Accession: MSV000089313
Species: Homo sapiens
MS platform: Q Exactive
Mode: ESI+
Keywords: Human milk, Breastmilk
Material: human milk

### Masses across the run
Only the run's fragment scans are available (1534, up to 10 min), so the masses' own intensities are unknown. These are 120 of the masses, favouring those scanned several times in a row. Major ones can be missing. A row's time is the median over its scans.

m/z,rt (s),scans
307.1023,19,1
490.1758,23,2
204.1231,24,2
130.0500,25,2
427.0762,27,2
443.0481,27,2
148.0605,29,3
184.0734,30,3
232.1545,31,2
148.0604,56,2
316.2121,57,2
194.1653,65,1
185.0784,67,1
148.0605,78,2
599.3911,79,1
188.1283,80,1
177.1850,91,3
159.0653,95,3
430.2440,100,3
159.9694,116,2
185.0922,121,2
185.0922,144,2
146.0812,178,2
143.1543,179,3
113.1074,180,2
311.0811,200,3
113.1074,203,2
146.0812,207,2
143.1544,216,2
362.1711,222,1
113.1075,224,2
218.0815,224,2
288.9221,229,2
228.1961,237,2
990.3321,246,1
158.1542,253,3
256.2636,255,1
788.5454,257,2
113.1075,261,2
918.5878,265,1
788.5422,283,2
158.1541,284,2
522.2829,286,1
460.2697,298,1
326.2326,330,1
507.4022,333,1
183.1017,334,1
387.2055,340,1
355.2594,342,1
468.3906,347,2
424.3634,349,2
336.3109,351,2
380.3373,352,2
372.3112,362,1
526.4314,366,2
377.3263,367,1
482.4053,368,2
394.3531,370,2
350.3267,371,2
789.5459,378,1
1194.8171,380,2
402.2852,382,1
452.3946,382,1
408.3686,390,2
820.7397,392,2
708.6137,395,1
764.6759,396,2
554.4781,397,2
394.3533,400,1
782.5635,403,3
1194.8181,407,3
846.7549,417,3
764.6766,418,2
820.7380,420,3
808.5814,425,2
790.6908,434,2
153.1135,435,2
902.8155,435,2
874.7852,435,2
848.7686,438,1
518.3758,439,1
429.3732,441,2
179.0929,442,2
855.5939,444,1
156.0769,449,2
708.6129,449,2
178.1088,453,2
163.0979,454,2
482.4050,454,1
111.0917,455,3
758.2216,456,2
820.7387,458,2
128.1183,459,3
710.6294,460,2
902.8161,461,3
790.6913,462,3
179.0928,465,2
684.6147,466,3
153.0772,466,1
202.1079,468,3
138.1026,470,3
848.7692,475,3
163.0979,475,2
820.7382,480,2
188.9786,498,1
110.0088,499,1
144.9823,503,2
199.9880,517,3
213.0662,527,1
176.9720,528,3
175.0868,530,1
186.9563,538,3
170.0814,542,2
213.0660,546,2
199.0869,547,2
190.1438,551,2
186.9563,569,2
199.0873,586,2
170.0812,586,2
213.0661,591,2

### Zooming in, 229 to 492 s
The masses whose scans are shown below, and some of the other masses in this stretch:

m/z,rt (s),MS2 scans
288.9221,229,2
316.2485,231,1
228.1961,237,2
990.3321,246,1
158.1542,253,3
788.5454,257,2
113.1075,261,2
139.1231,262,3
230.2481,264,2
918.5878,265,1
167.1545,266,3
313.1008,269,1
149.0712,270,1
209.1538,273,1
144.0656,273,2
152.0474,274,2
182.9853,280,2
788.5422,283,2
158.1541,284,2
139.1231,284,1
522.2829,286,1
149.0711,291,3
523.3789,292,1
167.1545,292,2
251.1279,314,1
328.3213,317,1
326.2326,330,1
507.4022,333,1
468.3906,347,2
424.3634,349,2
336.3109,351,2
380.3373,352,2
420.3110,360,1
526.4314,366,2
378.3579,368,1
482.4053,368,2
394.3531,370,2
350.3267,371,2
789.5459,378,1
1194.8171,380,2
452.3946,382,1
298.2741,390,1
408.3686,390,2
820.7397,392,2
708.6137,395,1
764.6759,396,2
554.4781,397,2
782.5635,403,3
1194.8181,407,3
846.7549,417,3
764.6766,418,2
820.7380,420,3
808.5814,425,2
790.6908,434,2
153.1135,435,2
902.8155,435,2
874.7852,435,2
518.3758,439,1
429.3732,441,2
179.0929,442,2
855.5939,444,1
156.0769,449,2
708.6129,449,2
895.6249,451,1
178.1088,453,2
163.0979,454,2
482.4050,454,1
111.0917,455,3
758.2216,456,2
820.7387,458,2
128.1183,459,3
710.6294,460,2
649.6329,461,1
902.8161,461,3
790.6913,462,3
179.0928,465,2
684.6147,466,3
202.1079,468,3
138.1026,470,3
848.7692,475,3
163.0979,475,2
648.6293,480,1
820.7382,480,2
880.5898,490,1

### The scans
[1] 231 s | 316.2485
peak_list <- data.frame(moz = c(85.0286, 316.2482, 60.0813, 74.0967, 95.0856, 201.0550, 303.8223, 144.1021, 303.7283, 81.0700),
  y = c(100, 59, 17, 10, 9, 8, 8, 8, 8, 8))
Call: Composition C17H34NO4+; not identified further. Class: Fatty Acyls. A better scan would help confirm this.
Annotated peaks:
- 60.0813 C3H10N+
- 74.0967 C4H12N+
- 81.0700 C6H9+
- 85.0286 C4H5O2+
- 95.0856 C7H11+
- 144.1021 C7H14NO2+
- 316.2482 C17H34NO4+ (precursor)

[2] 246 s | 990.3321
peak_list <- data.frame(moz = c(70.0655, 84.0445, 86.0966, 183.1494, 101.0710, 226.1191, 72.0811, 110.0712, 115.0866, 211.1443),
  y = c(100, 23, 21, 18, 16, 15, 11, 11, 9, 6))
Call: Small ions: 115.0866 C5H11N2O+, 110.0712 C5H8N3+, 101.0710 C4H9N2O+, 86.0966 C5H12N+, 84.0445 C4H6NO+, 72.0811 C4H10N+, 70.0655 C4H8N+. No formula scored well. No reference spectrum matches.

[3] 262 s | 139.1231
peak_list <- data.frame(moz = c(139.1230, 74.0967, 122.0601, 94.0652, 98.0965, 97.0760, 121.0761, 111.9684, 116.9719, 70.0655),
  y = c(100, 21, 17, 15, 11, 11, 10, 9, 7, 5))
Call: Ion formula probably C8H15N2+.

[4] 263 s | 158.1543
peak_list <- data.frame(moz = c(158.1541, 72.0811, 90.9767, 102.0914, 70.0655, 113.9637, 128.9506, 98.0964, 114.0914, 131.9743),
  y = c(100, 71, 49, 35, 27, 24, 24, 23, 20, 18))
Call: Ion C9H20NO+, likely [M+H]+ of C9H19NO; structure open.

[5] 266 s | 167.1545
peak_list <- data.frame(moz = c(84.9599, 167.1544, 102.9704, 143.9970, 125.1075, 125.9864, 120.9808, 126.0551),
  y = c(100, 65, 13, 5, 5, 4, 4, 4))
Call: Ion formula probably C10H19N2+. This spectrum alone may not be enough to confirm it. Some main peaks are unassigned, so the spectrum may be mixed.

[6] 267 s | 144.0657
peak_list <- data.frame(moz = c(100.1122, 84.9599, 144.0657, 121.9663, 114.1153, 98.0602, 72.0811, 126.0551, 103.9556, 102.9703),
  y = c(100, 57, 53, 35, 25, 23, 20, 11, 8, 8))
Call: Composition C6H10NO3+; not identified further. Another ion of the same compound would help confirm this. Some main peaks are unassigned, so the spectrum may be mixed.

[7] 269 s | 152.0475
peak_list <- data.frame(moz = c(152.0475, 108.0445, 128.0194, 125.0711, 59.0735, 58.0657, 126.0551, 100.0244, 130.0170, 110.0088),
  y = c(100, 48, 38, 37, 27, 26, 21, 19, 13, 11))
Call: Small ions: 108.0445 C6H6NO+. No formula scored well. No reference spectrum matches.

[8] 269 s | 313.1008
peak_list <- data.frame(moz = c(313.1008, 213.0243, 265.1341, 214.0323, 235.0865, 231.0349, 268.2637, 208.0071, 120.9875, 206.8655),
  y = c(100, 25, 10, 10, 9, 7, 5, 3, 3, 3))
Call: C17H17N2O2S+ fits the precursor's mass; [M+H]+ of C17H16N2O2S. Structure not assigned.
Annotated peaks:
- 213.0243 C12H7NOS+•
- 214.0323 C12H8NOS+ (loss of C5H9NO)
- 231.0349 C12H9NO2S+•
- 235.0865 C15H11N2O+ (loss of C2H6OS)
- 265.1341 C17H17N2O+ (loss of OS)
- 313.1008 C17H17N2O2S+ (precursor)

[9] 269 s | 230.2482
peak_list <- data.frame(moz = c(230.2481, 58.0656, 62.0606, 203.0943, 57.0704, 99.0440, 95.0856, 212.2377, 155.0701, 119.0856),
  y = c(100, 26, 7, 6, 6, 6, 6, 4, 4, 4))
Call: Ion C14H32NO+, likely [M+H]+ of C14H31NO; structure open.
Annotated peaks:
- 57.0704 C4H9+
- 58.0656 C3H8N+
- 62.0606 C2H8NO+
- 95.0856 C7H11+
- 212.2377 C14H30N+ (loss of H2O)
- 230.2481 C14H32NO+ (precursor)

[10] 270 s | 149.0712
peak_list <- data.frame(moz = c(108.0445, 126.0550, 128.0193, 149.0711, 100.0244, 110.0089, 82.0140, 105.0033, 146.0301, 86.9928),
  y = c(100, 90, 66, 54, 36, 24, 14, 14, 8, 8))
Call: Ion formula probably C8H9N2O+. Some main peaks are unassigned, so the spectrum may be mixed.

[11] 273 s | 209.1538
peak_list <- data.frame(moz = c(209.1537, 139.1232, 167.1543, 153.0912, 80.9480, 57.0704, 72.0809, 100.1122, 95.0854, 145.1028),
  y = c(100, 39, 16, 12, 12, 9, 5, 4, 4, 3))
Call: Ion formula probably C13H21O2+. A better scan would help confirm this.

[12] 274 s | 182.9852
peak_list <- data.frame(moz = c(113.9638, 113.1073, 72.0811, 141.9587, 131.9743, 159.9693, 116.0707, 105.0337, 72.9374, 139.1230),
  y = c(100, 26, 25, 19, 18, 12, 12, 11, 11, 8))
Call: Reads as inorganic or metal-containing ion.

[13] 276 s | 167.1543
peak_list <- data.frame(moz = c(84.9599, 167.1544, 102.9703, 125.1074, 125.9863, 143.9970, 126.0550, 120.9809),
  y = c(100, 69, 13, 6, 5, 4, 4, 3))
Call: Ion formula probably C10H19N2+. This spectrum alone may not be enough to confirm it. Some main peaks are unassigned, so the spectrum may be mixed.

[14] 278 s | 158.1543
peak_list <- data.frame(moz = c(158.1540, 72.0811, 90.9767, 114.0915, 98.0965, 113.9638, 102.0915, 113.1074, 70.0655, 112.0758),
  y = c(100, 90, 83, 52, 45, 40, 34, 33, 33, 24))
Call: Ion C9H20NO+, likely [M+H]+ of C9H19NO; structure open.

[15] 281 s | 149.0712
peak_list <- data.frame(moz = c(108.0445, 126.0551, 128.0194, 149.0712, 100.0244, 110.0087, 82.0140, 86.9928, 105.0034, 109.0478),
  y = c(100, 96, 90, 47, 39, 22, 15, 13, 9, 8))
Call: Ion formula probably C8H9N2O+. Some main peaks are unassigned, so the spectrum may be mixed.

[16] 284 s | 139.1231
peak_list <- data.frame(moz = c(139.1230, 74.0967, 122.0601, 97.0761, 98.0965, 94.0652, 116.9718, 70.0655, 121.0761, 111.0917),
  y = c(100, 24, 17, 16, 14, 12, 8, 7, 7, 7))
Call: Ion formula probably C8H15N2+.
Annotated peaks:
- 70.0655 C4H8N+ (loss of C4H7N)
- 74.0967 C4H12N+ (loss of C4H3N)
- 94.0652 C6H8N+ (loss of C2H7N)
- 97.0761 C5H9N2+ (loss of C3H6)
- 98.0965 C6H12N+ (loss of C2H3N)
- 111.0917 C6H11N2+ (loss of C2H4)
- 139.1230 C8H15N2+ (precursor)

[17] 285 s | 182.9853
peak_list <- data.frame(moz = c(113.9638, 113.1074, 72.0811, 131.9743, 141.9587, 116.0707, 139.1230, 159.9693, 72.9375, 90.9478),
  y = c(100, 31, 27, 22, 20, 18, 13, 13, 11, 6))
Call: Reads as inorganic or metal-containing ion.

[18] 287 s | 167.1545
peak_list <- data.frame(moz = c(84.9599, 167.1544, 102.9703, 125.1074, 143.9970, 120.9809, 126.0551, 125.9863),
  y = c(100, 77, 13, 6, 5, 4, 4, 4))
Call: Ion formula probably C10H19N2+. This spectrum alone may not be enough to confirm it. Some main peaks are unassigned, so the spectrum may be mixed.

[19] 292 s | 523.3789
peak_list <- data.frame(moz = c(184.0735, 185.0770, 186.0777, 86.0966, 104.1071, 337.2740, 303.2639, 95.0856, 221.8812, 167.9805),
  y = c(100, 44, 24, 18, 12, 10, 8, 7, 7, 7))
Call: Small ions: 104.1071 C5H14NO+, 95.0856 C7H11+, 86.0966 C5H12N+. No formula scored well. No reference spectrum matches.

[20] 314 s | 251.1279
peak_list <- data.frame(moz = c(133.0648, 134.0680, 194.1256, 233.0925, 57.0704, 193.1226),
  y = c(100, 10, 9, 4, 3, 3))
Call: Ion C14H19O4+, likely [M+H]+ of C14H18O4; structure open.
Annotated peaks:
- 133.0648 C9H9O+

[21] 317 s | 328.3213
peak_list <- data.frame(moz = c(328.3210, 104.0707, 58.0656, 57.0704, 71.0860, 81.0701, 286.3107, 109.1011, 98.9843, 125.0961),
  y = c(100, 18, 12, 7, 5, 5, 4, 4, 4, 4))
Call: Composition C20H42NO2+; not identified further.
Annotated peaks:
- 57.0704 C4H9+
- 58.0656 C3H8N+
- 71.0860 C5H11+
- 81.0701 C6H9+
- 104.0707 C4H10NO2+
- 109.1011 C8H13+
- 125.0961 C8H13O+
- 286.3107 C18H40NO+ (loss of C2H2O)
- 328.3210 C20H42NO2+ (precursor)
Possible structures (probability):
- carboxymethyl-hexadecyl-dimethylazanium, CCCCCCCCCCCCCCCC[N+](C)(C)CC(=O)[O-] as [M+H]+ (24%)
- acetyloxy-hexadecyl-dimethylazanium, CCCCCCCCCCCCCCCC[N+](C)(C)OC(C)=O as [M]+ (9%)
- other (67%)

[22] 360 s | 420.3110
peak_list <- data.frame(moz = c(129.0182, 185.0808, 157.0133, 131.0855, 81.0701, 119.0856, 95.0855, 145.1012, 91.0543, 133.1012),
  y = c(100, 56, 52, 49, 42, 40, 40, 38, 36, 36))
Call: Composition C25H42NO4+; not identified further.
Annotated peaks:
- 81.0701 C6H9+
- 91.0543 C7H7+
- 95.0855 C7H11+
- 119.0856 C9H11+
- 129.0182 C5H5O4+
- 131.0855 C10H11+
- 133.1012 C10H13+
- 145.1012 C11H13+
- 185.0808 C9H13O4+

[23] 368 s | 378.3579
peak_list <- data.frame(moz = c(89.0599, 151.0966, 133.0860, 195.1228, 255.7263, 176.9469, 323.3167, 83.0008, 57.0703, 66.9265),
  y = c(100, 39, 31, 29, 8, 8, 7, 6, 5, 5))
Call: Ion C21H48NO4+, likely [M+NH4]+ of C21H44O4; structure open.
Annotated peaks:
- 57.0703 C4H9+
- 151.0966 C6H15O4+
Possible structures for C21H44O4 [M+NH4]+ (probability):
- 2-[2-(2-pentadecoxyethoxy)ethoxy]ethanol, CCCCCCCCCCCCCCCOCCOCCOCCO (48%)
- other (52%)

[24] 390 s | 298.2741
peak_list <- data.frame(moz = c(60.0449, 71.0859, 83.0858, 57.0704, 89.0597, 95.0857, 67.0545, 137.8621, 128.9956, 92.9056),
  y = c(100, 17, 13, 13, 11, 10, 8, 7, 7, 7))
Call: Composition C18H36NO2+; not identified further.
Annotated peaks:
- 57.0704 C4H9+
- 60.0449 C2H6NO+
- 67.0545 C5H7+
- 71.0859 C5H11+
- 83.0858 C6H11+
- 95.0857 C7H11+
Possible structures for C18H35NO2 [M+H]+ (probability):
- N-(2-oxoethyl)hexadecanamide, CCCCCCCCCCCCCCCC(=O)NCC=O (14%)
- other (86%)

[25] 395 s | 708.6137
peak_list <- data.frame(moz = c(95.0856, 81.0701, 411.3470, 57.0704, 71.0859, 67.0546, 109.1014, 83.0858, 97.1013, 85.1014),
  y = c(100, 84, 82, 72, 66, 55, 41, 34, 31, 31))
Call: Ion C43H82NO6+, likely [M+NH4]+ of C43H78O6; structure open. Class: Glycerolipids.
Annotated peaks:
- 57.0704 C4H9+
- 67.0546 C5H7+
- 71.0859 C5H11+
- 81.0701 C6H9+
- 83.0858 C6H11+
- 85.1014 C6H13+
- 95.0856 C7H11+
- 97.1013 C7H13+
- 109.1014 C8H13+
- 411.3470 C25H47O4+

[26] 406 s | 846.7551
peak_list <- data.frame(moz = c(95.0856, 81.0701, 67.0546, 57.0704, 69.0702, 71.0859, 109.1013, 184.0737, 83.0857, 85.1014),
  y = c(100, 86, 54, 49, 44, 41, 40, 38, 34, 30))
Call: Small ions: 109.1013 C8H13+, 95.0856 C7H11+, 85.1014 C6H13+, 83.0857 C6H11+, 81.0701 C6H9+, 71.0859 C5H11+, 69.0702 C5H9+, 67.0546 C5H7+. No formula scored well. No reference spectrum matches.

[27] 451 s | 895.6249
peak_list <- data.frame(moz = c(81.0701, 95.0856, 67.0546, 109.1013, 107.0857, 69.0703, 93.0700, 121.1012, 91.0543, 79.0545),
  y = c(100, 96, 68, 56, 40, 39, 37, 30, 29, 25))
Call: Small ions: 121.1012 C9H13+, 109.1013 C8H13+, 107.0857 C8H11+, 95.0856 C7H11+, 93.0700 C7H9+, 91.0543 C7H7+, 81.0701 C6H9+, 79.0545 C6H7+, 69.0703 C5H9+, 67.0546 C5H7+. No formula scored well. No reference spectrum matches.

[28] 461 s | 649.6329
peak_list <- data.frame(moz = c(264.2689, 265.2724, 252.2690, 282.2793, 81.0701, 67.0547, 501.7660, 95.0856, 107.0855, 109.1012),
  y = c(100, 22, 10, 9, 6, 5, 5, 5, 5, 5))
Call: Tentatively the lipid Cer 42:2;O2 (C42H81NO3, [M+H]+). The selected precursor is its M+1 isotope peak.

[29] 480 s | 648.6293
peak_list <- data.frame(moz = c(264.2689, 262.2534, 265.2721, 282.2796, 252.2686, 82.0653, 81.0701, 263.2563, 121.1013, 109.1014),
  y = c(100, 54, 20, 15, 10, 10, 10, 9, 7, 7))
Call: Lipid: Cer 42:2;O2 (C42H81NO3, [M+H]+).
Annotated peaks:
- 81.0701 C6H9+
- 82.0653 C5H8N+
- 109.1014 C8H13+
- 121.1013 C9H13+
- 252.2686 C17H34N+
- 262.2534 C18H32N+
- 264.2689 C18H34N+
- 282.2796 C18H36NO+

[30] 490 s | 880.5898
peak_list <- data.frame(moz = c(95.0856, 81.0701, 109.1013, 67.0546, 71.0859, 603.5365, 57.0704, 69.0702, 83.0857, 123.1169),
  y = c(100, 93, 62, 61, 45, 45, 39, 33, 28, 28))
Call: [M+NH4]+ of PI 36:2, C45H83O13P (rule-based lipid annotation).
Annotated peaks:
- 57.0704 C4H9+
- 67.0546 C5H7+
- 69.0702 C5H9+
- 71.0859 C5H11+
- 81.0701 C6H9+
- 83.0857 C6H11+
- 95.0856 C7H11+
- 109.1013 C8H13+
- 123.1169 C9H15+
- 603.5365 C39H71O4+

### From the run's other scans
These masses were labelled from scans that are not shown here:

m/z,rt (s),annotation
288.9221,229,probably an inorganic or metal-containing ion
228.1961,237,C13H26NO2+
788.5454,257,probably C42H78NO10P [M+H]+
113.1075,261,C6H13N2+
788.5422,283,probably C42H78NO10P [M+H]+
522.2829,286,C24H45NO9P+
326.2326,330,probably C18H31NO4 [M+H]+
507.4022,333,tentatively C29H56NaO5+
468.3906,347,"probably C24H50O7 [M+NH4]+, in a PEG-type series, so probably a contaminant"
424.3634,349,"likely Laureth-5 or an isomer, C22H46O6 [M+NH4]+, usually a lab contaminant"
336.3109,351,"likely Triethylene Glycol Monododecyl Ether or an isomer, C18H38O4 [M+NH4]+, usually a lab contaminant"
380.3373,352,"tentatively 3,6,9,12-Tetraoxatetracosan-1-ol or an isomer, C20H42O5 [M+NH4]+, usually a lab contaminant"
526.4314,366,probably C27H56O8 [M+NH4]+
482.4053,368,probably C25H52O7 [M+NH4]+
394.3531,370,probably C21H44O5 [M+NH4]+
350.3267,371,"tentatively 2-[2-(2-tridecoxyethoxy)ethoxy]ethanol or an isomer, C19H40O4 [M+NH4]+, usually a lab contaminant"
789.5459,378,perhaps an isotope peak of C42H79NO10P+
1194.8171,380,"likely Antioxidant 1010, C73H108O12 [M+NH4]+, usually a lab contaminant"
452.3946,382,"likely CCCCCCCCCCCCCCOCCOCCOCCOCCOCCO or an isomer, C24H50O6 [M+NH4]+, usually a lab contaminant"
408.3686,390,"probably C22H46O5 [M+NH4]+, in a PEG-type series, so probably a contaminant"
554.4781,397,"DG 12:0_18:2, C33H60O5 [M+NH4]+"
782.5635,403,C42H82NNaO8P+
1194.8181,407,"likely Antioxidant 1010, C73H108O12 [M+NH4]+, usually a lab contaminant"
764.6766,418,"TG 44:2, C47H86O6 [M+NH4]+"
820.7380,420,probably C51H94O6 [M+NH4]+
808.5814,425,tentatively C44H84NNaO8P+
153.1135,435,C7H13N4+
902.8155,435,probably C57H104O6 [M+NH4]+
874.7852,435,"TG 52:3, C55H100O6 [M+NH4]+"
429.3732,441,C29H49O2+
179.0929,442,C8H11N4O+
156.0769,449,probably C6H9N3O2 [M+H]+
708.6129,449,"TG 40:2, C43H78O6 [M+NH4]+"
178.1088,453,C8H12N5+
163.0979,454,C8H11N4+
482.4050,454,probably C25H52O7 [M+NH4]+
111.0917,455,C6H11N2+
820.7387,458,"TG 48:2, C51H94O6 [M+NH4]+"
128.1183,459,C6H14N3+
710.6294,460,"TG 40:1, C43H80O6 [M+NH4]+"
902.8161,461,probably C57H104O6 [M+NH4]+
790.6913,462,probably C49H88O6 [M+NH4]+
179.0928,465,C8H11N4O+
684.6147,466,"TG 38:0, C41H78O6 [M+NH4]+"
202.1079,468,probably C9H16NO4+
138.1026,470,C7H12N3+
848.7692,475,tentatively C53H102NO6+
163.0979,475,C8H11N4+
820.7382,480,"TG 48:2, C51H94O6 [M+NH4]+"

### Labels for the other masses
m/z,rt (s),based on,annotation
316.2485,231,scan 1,probably C17H34NO4+
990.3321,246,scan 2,not assigned
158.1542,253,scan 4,probably C9H19NO [M+H]+
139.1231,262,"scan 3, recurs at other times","tentatively C8H15N2+ (perhaps background, or a peak's tail)"
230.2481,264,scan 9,probably C14H31NO [M+H]+
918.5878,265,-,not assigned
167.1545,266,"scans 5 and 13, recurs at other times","tentatively C10H19N2+ (the spectrum may be mixed) (perhaps background, or a peak's tail)"
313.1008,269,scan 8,probably C17H16N2O2S [M+H]+
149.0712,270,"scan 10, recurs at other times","tentatively C8H9N2O+ (the spectrum may be mixed) (perhaps background, or a peak's tail)"
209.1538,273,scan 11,tentatively C13H21O2+
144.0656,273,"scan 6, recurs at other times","probably C6H10NO3+ (the spectrum may be mixed) (perhaps background, or a peak's tail)"
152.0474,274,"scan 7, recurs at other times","not assigned (perhaps background, or a peak's tail)"
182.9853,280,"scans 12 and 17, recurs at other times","probably an inorganic or metal-containing ion (perhaps background, or a peak's tail)"
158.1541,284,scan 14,probably C9H19NO [M+H]+
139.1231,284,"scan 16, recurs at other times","tentatively C8H15N2+ (perhaps background, or a peak's tail)"
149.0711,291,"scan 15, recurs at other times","tentatively C8H9N2O+ (the spectrum may be mixed) (perhaps background, or a peak's tail)"
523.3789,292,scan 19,not assigned
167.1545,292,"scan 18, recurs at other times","tentatively C10H19N2+ (the spectrum may be mixed) (perhaps background, or a peak's tail)"
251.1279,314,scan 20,probably C14H18O4 [M+H]+
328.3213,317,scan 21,C20H42NO2+
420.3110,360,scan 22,C25H42NO4+
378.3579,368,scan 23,probably C21H44O4 [M+NH4]+
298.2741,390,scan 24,C18H36NO2+
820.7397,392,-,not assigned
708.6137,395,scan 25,probably C43H78O6 [M+NH4]+
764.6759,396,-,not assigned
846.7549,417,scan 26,not assigned
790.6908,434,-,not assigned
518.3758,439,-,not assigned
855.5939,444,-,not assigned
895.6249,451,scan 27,not assigned
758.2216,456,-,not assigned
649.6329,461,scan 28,perhaps an isotope peak of C42H82NO3+
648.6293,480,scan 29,"Cer 42:2;O2, C42H81NO3 [M+H]+"
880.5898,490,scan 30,"PI 36:2, C45H83O13P [M+NH4]+"